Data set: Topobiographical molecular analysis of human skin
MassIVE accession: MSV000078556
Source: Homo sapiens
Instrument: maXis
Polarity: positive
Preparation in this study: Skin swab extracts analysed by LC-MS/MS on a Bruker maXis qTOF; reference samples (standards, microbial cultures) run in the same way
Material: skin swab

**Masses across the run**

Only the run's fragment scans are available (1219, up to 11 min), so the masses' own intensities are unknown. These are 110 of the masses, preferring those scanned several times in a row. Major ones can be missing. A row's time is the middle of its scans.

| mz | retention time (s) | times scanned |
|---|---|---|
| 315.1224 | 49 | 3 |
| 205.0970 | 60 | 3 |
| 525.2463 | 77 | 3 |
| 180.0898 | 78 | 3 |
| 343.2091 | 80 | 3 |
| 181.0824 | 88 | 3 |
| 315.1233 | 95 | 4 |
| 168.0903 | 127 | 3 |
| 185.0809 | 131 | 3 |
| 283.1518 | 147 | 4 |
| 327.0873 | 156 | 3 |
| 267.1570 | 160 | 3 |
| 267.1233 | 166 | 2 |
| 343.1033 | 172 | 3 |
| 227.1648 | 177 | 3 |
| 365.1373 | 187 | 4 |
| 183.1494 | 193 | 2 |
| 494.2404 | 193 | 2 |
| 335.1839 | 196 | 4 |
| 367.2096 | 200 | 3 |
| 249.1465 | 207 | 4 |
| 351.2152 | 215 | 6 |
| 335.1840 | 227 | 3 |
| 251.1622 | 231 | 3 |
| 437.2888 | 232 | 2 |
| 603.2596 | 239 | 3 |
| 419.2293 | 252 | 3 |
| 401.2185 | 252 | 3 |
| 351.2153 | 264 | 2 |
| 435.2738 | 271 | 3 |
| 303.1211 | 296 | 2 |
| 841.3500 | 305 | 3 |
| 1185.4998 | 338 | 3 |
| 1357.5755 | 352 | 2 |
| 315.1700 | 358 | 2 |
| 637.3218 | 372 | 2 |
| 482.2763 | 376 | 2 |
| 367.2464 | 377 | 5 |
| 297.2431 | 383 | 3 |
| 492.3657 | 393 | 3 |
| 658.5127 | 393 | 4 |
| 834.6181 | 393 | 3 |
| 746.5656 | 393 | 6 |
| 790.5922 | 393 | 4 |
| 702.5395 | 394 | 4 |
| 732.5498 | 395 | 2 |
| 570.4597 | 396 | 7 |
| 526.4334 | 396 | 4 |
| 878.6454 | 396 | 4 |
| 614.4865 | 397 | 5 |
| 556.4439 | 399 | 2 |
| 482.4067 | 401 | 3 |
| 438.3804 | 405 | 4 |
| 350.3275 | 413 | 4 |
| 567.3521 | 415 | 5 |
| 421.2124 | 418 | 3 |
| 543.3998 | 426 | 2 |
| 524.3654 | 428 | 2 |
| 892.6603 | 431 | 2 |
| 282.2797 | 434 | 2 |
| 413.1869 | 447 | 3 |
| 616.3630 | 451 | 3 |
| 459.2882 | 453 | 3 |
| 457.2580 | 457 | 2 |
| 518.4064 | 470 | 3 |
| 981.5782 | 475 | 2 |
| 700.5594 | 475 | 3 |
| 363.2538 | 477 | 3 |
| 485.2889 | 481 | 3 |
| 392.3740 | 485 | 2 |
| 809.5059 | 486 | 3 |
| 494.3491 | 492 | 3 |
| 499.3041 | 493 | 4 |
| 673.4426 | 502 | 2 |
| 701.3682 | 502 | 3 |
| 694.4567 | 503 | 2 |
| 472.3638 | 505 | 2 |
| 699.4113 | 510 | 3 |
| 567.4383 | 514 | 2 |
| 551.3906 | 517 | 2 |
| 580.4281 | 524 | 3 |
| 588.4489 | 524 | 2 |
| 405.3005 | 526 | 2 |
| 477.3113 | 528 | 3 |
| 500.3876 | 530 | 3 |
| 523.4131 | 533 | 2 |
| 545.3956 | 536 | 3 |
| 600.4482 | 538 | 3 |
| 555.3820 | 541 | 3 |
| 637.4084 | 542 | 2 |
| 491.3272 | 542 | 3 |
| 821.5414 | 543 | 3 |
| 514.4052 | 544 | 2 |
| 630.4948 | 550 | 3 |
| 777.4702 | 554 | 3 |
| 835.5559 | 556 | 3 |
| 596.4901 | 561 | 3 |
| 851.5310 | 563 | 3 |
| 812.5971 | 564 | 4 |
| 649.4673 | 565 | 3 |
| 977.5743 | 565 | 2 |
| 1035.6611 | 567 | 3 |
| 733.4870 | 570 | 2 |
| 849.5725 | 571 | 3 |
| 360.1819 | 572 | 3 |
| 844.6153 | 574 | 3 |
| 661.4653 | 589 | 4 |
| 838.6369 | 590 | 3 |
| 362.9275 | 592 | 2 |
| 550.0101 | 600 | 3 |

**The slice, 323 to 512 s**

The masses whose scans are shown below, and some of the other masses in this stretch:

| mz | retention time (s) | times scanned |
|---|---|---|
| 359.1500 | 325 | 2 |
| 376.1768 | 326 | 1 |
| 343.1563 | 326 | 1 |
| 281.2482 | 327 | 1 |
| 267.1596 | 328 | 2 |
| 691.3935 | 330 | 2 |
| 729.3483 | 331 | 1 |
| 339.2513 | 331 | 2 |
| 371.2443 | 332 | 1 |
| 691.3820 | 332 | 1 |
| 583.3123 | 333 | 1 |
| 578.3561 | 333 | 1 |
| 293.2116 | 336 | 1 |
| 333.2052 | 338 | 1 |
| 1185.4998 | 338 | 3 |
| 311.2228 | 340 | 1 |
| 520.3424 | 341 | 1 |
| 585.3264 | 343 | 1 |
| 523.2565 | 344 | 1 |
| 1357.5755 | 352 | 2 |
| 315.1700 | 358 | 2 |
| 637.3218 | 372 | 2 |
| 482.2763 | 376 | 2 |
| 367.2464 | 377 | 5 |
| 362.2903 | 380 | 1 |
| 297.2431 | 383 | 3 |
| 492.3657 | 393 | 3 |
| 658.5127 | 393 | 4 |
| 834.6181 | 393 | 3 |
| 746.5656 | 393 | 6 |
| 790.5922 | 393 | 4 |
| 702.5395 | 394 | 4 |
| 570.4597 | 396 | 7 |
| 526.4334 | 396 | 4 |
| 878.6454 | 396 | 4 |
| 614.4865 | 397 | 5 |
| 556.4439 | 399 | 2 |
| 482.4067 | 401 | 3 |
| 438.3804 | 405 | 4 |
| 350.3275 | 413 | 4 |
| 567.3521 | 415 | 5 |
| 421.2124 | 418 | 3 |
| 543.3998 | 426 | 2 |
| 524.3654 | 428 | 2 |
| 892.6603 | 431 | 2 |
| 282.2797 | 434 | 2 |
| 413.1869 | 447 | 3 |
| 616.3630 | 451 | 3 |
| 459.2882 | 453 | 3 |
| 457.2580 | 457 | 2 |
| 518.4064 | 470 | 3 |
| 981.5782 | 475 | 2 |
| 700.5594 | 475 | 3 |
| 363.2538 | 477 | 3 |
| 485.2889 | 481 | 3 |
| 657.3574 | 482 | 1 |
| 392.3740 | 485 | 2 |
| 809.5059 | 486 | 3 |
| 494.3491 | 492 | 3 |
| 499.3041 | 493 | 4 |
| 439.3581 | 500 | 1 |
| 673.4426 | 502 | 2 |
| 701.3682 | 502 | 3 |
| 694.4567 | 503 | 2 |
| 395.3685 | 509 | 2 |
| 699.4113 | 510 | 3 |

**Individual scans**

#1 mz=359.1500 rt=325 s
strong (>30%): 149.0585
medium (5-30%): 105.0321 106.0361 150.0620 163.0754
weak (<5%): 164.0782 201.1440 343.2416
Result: [M+H]+ of C20H22O6, probably Triethylene glycol dibenzoate, O=C(OCCOCCOCCOC(=O)c1ccccc1)c1ccccc1.
Chance of each structure for C20H22O6 [M+H]+:
Triethylene glycol dibenzoate, O=C(OCCOCCOCCOC(=O)c1ccccc1)c1ccccc1, p=0.85
other, p=0.15
Peaks:
m/z 105.0321 C7H5O+ benzoyl
m/z 149.0585 C9H9O2+ (*CCOC(=O)c1ccccc1)
m/z 163.0754 C10H11O2+ (C10H12O4 lost)

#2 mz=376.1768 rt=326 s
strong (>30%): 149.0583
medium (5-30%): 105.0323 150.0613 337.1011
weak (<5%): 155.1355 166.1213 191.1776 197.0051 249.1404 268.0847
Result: Elutes with scan 1, and the two masses fit one molecule, C20H22O6, as [M+H]+ there and [M+NH4]+ here. [M+NH4]+ of C20H22O6, probably Triethylene glycol dibenzoate, O=C(OCCOCCOCCOC(=O)c1ccccc1)c1ccccc1.
Chance of each structure for C20H22O6 [M+NH4]+:
Triethylene glycol dibenzoate, O=C(OCCOCCOCCOC(=O)c1ccccc1)c1ccccc1, p=0.85
other, p=0.15
Peaks:
m/z 105.0323 C7H5O+ benzoyl
m/z 149.0583 C9H9O2+ (*CCOC(=O)c1ccccc1)

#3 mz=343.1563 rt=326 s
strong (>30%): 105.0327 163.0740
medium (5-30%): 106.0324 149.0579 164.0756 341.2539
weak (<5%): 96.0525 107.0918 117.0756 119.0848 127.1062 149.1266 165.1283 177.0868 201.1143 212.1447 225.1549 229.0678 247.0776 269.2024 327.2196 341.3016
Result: [M+H]+ of C20H22O5; probably Di(propylene glycol) dibenzoate, CC(COCC(C)OC(=O)c1ccccc1)OC(=O)c1ccccc1 or a near isomer. Class: Benzene and substituted derivatives.
Chance of each structure for C20H22O5 [M+H]+:
Di(propylene glycol) dibenzoate, CC(COCC(C)OC(=O)c1ccccc1)OC(=O)c1ccccc1, p=0.28
2-(2-benzoyloxypropoxy)propyl benzoate, CC(COC(=O)c1ccccc1)OCC(C)OC(=O)c1ccccc1, p=0.11
3-(3-benzoyloxypropoxy)propyl benzoate, O=C(OCCCOCCCOC(=O)c1ccccc1)c1ccccc1, p=0.10
2-(1-benzoyloxypropan-2-yloxy)propyl benzoate, CC(COC(=O)c1ccccc1)OC(C)COC(=O)c1ccccc1, p=0.09
other, p=0.42
Peaks:
m/z 105.0327 C7H5O+
m/z 119.0848 C9H11+
m/z 149.0579 C9H9O2+ (C11H14O3 lost)
m/z 163.0740 C10H11O2+ (C10H12O3 lost)
m/z 165.1283 C11H17O+ (C9H6O4 lost)

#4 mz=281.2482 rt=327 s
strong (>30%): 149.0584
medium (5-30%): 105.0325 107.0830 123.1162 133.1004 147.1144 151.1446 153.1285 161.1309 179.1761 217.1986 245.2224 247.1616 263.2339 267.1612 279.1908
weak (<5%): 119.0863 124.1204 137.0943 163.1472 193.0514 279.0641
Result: Ion formula probably C18H33O2+.

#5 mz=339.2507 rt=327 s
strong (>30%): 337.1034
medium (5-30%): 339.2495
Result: Ion formula probably C18H36NaO4+. Some main peaks are unassigned, so the spectrum may be mixed.

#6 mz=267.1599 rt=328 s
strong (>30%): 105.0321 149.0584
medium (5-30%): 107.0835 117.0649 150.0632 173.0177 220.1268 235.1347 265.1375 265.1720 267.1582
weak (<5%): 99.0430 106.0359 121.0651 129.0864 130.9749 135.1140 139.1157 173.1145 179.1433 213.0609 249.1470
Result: [M+H]+ of C15H22O4; best candidate, uncertain: 2-(2-butoxyethoxy)ethyl benzoate, CCCCOCCOCCOC(=O)c1ccccc1.
Chance of each structure for C15H22O4 [M+H]+:
2-(2-butoxyethoxy)ethyl benzoate, CCCCOCCOCCOC(=O)c1ccccc1, p=0.69
other, p=0.31
Peaks:
m/z 99.0430 C5H7O2+ (C10H16O2 lost)
m/z 105.0321 C7H5O+ (C8H18O3 lost)
m/z 107.0835 C8H11+ (C7H12O4 lost)
m/z 121.0651 C8H9O+ (C7H14O3 lost)
m/z 149.0584 C9H9O2+ (C6H14O2 lost)
m/z 173.1145 C9H17O3+ (C6H6O lost)
m/z 179.1433 C12H19O+ (C3H4O3 lost)
m/z 249.1470 C15H21O3+ (H2O lost)
m/z 267.1582 precursor

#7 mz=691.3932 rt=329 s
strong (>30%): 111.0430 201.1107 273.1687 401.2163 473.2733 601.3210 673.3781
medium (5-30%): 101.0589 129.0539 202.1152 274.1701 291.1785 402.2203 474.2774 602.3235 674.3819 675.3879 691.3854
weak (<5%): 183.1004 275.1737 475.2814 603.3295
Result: Ion C34H59O14+, likely [M+H]+ of C34H58O14; structure open.
Peaks:
m/z 101.0589 C5H9O2+
m/z 111.0430 C6H7O2+
m/z 129.0539 C6H9O3+
m/z 183.1004 C10H15O3+
m/z 201.1107 C10H17O4+
m/z 273.1687 C14H25O5+
m/z 291.1785 C14H27O6+
m/z 401.2163 C20H33O8+
m/z 473.2733 C24H41O9+
m/z 601.3210 C30H49O12+ (C4H10O2 lost)
m/z 673.3781 C34H57O13+ (H2O lost)
m/z 691.3854 precursor

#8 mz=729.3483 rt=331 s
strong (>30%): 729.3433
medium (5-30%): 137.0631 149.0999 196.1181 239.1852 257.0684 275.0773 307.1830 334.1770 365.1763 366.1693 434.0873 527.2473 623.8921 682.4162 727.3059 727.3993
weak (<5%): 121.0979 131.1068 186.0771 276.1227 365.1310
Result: Comes out with scan 7, and together they fit one molecule, C34H58O14, as [M+H]+ there and [M+K]+ here. That would make the ion C34H58KO14+.

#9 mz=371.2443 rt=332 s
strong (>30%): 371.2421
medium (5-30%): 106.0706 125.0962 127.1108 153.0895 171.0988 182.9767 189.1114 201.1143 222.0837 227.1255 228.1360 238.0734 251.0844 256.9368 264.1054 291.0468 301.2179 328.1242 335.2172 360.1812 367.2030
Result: Ion formula probably C20H35O6+. A better scan would help confirm this.

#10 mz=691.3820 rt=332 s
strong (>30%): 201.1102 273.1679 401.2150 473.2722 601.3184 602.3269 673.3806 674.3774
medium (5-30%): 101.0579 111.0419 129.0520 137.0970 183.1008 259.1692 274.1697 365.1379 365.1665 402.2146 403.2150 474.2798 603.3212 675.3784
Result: Ion formula probably C34H59O14+. A better scan would help confirm this.
Peaks:
m/z 101.0579 C5H9O2+
m/z 111.0419 C6H7O2+
m/z 129.0520 C6H9O3+
m/z 137.0970 C9H13O+
m/z 183.1008 C10H15O3+
m/z 201.1102 C10H17O4+
m/z 259.1692 C17H23O2+
m/z 273.1679 C14H25O5+
m/z 401.2150 C20H33O8+
m/z 403.2150 C16H35O11+
m/z 473.2722 C24H41O9+
m/z 601.3184 C30H49O12+ (C4H10O2 lost)
m/z 673.3806 C34H57O13+ (H2O lost)

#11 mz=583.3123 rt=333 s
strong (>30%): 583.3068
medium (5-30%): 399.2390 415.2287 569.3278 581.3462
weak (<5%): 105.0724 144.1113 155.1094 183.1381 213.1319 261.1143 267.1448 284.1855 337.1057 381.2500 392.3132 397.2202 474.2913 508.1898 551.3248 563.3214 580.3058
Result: Ion formula probably C28H48NaO11+. This ion alone may not settle the call.
Peaks:
m/z 183.1381 C11H19O2+
m/z 267.1448 C11H23O7+
m/z 337.1057 C11H22NaO10+
m/z 381.2500 C18H37O8+
m/z 399.2390 C21H35O7+ (C7H13NaO4 lost)
m/z 583.3068 precursor

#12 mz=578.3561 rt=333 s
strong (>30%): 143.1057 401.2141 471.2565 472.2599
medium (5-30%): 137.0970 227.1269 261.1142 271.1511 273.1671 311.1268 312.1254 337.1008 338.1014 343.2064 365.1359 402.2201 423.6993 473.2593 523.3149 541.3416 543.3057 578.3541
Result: Ion formula probably C28H52NO11+. A better scan would help confirm this.
Peaks:
m/z 137.0970 C9H13O+
m/z 143.1057 C8H15O2+
m/z 227.1269 C12H19O4+
m/z 271.1511 C14H23O5+
m/z 273.1671 C14H25O5+
m/z 311.1268 C19H19O4+
m/z 312.1254 C11H22NO9+
m/z 343.2064 C18H31O6+
m/z 401.2141 C20H33O8+ (C8H19NO3 lost)
m/z 578.3541 precursor

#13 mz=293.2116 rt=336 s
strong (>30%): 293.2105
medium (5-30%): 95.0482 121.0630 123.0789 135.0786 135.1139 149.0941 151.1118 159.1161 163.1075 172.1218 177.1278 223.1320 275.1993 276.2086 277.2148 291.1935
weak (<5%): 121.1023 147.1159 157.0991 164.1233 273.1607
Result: Composition C18H29O3+; not identified further.
Peaks:
m/z 95.0482 C6H7O+ (C12H22O2 lost)
m/z 121.0630 C8H9O+ (C10H20O2 lost)
m/z 121.1023 C9H13+ (C9H16O3 lost)
m/z 123.0789 C8H11O+ (C10H18O2 lost)
m/z 135.0786 C9H11O+ (C9H18O2 lost)
m/z 147.1159 C11H15+ (C7H14O3 lost)
m/z 149.0941 C10H13O+ (C8H16O2 lost)
m/z 151.1118 C10H15O+ (C8H14O2 lost)
m/z 157.0991 C12H13+
m/z 159.1161 C12H15+ (C6H14O3 lost)
m/z 177.1278 C12H17O+ (C6H12O2 lost)
m/z 223.1320 C13H19O3+ (C5H10 lost)
m/z 275.1993 C18H27O2+ (H2O lost)
m/z 293.2105 precursor

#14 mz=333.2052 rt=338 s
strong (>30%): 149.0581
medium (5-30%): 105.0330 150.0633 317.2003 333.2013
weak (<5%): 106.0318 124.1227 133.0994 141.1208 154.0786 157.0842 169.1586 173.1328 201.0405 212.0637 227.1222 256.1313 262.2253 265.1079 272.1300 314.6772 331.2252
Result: Ion formula probably C20H29O4+. A better scan would help confirm this.
Peaks:
m/z 105.0330 C7H5O+
m/z 149.0581 C9H9O2+ (C11H20O2 lost)
m/z 173.1328 C13H17+ (C7H12O4 lost)
m/z 333.2013 precursor

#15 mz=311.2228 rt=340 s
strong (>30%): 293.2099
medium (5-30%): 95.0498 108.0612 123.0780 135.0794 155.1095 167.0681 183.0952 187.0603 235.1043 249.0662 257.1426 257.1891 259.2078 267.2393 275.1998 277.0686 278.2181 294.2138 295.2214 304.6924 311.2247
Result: Ion formula probably C18H31O4+.
Peaks:
m/z 95.0498 C6H7O+
m/z 123.0780 C8H11O+ (C10H20O3 lost)
m/z 135.0794 C9H11O+ (C9H20O3 lost)
m/z 167.0681 C9H11O3+ (C9H20O lost)
m/z 257.1891 C18H25O+ (3 H2O lost)
m/z 275.1998 C18H27O2+ (2 H2O lost)
m/z 293.2099 C18H29O3+ (H2O lost)

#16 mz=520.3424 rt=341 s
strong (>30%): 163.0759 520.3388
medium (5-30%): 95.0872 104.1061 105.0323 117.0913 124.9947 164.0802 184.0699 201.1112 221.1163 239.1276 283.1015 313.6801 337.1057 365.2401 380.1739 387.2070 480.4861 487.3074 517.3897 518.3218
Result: A weak lead: LPC 18:2, C26H50NO7P, [M+H]+. A better scan would help confirm this.
Peaks:
m/z 104.1061 C5H14NO+
m/z 105.0323 C7H5O+
m/z 117.0913 C6H13O2+
m/z 163.0759 C10H11O2+
m/z 201.1112 C10H17O4+
m/z 221.1163 C13H17O3+
m/z 239.1276 C13H19O4+
m/z 365.2401 C18H38O5P+ (C8H13NO2 lost)
m/z 520.3388 precursor

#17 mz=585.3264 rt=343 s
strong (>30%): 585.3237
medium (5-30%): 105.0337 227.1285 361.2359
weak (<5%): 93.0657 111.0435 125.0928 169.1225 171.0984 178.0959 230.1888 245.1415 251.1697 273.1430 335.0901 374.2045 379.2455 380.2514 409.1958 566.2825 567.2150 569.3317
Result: Ion formula probably C28H50NaO11+. This ion alone may not settle the call.
Peaks:
m/z 105.0337 C7H5O+
m/z 111.0435 C6H7O2+
m/z 125.0928 C6H14NaO+
m/z 169.1225 C10H17O2+
m/z 171.0984 C7H16NaO3+
m/z 227.1285 C12H19O4+
m/z 273.1430 C15H22NaO3+
m/z 335.0901 C11H20NaO10+
m/z 361.2359 C20H34NaO4+
m/z 585.3237 precursor

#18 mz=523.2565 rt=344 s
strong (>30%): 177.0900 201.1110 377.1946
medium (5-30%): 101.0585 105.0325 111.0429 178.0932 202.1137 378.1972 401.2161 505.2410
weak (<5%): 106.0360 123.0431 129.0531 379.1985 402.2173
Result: Ion formula probably C27H39O10+.
Peaks:
m/z 101.0585 C5H9O2+
m/z 105.0325 C7H5O+
m/z 111.0429 C6H7O2+
m/z 177.0900 C11H13O2+
m/z 201.1110 C10H17O4+
m/z 377.1946 C21H29O6+ (C6H10O4 lost)
m/z 401.2161 C20H33O8+ (C7H6O2 lost)
m/z 505.2410 C27H37O9+ (H2O lost)

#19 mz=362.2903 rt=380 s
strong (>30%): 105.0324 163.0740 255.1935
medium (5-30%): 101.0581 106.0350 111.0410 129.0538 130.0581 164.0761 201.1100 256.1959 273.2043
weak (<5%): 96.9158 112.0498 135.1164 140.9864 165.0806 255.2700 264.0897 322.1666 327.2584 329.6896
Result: Ion C19H40NO5+, likely [M+NH4]+ of C19H36O5; structure open. Class: Fatty Acyls.
Peaks:
m/z 101.0581 C5H9O2+
m/z 105.0324 C7H5O+
m/z 129.0538 C6H9O3+
m/z 163.0740 C10H11O2+
m/z 273.2043 C15H29O4+ (C4H11NO lost)

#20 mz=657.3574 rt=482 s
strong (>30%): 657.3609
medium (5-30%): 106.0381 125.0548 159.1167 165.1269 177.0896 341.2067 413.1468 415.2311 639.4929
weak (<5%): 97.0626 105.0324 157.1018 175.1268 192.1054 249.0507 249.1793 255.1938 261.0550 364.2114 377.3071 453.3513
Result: Ion C35H54NaO10+, likely [M+Na]+ of C35H54O10; structure open. This ion alone may not settle the call.
Peaks:
m/z 125.0548 C5H10NaO2+
m/z 157.1018 C12H13+
m/z 159.1167 C12H15+
m/z 165.1269 C11H17O+
m/z 249.1793 C14H26NaO2+
m/z 377.3071 C24H41O3+
m/z 413.1468 C19H25O10+
m/z 657.3609 precursor

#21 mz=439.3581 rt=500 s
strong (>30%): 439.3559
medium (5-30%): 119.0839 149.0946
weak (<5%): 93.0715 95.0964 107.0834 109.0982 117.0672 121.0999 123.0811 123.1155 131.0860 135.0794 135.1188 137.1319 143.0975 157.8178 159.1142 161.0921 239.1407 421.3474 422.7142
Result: Composition C30H47O2+; not identified further.
Peaks:
m/z 107.0834 C8H11+
m/z 119.0839 C9H11+
m/z 121.0999 C9H13+
m/z 123.0811 C8H11O+
m/z 123.1155 C9H15+
m/z 131.0860 C10H11+
m/z 135.0794 C9H11O+
m/z 137.1319 C10H17+
m/z 149.0946 C10H13O+
m/z 159.1142 C12H15+
m/z 239.1407 C17H19O+
m/z 421.3474 C30H45O+ (H2O lost)
m/z 439.3559 precursor

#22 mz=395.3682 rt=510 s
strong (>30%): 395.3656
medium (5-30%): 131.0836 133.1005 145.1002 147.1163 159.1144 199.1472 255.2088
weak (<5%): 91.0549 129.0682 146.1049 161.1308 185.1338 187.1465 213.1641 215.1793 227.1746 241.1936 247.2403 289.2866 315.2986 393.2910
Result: Composition C29H47+; not identified further.
Peaks:
m/z 91.0549 C7H7+
m/z 129.0682 C10H9+
m/z 131.0836 C10H11+
m/z 133.1005 C10H13+
m/z 145.1002 C11H13+
m/z 147.1163 C11H15+
m/z 159.1144 C12H15+
m/z 161.1308 C12H17+
m/z 187.1465 C14H19+
m/z 199.1472 C15H19+ (C14H28 lost)
m/z 213.1641 C16H21+ (C13H26 lost)
m/z 215.1793 C16H23+ (C13H24 lost)
m/z 241.1936 C18H25+ (C11H22 lost)
m/z 247.2403 C18H31+ (C11H16 lost)
m/z 255.2088 C19H27+ (C10H20 lost)
m/z 289.2866 C21H37+ (C8H10 lost)
m/z 395.3656 precursor

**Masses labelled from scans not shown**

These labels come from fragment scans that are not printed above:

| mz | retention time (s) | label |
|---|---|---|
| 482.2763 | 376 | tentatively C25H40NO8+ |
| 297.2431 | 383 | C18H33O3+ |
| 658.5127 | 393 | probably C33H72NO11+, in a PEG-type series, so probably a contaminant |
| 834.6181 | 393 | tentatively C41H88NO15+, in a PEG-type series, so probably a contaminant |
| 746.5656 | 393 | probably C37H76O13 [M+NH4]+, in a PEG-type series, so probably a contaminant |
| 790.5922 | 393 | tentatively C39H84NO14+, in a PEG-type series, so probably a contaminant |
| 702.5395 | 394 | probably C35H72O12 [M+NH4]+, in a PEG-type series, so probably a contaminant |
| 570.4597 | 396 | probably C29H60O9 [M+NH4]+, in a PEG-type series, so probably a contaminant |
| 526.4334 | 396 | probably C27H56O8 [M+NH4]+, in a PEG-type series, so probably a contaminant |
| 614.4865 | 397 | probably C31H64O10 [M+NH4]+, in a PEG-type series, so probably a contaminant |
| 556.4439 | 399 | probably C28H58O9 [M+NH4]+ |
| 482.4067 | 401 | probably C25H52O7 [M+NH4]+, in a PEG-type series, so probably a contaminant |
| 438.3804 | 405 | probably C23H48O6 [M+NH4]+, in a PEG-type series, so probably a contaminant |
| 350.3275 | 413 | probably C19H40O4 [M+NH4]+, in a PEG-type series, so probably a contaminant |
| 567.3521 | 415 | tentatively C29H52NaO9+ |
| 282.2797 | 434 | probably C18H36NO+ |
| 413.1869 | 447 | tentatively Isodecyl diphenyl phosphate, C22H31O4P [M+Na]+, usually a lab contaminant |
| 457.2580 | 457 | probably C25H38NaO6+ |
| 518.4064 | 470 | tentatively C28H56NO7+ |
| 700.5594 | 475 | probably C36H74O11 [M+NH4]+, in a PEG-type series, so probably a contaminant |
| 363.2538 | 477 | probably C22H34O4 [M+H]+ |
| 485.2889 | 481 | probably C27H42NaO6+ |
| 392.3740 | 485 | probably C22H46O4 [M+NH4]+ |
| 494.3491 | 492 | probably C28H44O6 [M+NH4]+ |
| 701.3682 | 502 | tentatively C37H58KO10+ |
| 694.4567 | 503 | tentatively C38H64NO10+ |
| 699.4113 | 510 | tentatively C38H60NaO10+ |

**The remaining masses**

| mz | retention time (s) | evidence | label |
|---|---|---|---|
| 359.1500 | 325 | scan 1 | likely Triethylene glycol dibenzoate, C20H22O6 [M+H]+, usually a lab contaminant |
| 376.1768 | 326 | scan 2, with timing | probably [M+NH4]+ of the molecule that gives 359.1500 (likely Triethylene glycol dibenzoate), usually a lab contaminant |
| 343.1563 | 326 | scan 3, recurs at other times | likely Di(propylene glycol) dibenzoate or an isomer, C20H22O5 [M+H]+, usually a lab contaminant (perhaps background, or a peak's tail) |
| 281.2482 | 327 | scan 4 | tentatively C18H33O2+ |
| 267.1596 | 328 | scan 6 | tentatively 2-(2-butoxyethoxy)ethyl benzoate, C15H22O4 [M+H]+, usually a lab contaminant |
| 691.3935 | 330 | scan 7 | probably C34H58O14 [M+H]+ |
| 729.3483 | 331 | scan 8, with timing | probably [M+K]+ of the molecule that gives 691.3935 (C34H58O14) |
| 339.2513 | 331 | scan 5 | tentatively C18H36NaO4+ (the spectrum may be mixed) |
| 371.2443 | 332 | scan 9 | tentatively C20H35O6+ |
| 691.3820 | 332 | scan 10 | tentatively C34H59O14+ |
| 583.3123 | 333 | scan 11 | tentatively C28H48NaO11+ |
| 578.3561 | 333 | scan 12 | tentatively C28H52NO11+ |
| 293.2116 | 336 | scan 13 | C18H29O3+ |
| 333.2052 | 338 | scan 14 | tentatively C20H29O4+ |
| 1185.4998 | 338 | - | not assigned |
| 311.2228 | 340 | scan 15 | tentatively C18H31O4+ |
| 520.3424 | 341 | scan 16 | tentatively LPC 18:2, C26H50NO7P [M+H]+ |
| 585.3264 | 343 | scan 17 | tentatively C28H50NaO11+ |
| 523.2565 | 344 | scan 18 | tentatively C27H39O10+ |
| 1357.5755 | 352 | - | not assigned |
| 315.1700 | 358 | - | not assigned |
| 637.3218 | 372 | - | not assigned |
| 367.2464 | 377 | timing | probably [M+Na]+ of the molecule that gives 362.2903 (C19H36O5) |
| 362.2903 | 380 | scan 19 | probably C19H36O5 [M+NH4]+ |
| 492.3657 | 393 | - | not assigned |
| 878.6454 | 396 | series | probably a PEG-type polymer or detergent, in a series with steps of C2H4O |
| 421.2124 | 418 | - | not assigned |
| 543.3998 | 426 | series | probably a PEG-type polymer or detergent, in a series with steps of C2H4O |
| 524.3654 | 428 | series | probably a PEG-type polymer or detergent, in a series with steps of C2H4O |
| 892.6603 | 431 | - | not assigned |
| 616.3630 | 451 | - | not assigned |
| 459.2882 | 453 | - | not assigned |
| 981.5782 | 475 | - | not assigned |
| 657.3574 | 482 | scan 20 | probably C35H54O10 [M+Na]+ |
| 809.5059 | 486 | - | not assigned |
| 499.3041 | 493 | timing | probably [M+Na]+ of the molecule that gives 494.3491 (C28H44O6) |
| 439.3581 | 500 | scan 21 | C30H47O2+ |
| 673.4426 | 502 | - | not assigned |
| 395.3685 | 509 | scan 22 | C29H47+ |

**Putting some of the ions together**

- At 325 s, 2 masses probably come from one molecule, likely Triethylene glycol dibenzoate (C20H22O6), usually a lab contaminant: 359.1500 [M+H]+ and 376.1768 [M+NH4]+.
- At 330 s, 2 masses probably come from one molecule, C34H58O14: 691.3935 [M+H]+ and 729.3483 [M+K]+.
- At 380 s, 2 masses probably come from one molecule, C19H36O5: 362.2903 [M+NH4]+ and 367.2464 [M+Na]+.
- At 492 s, 2 masses probably come from one molecule, C28H44O6: 494.3491 [M+NH4]+ and 499.3041 [M+Na]+.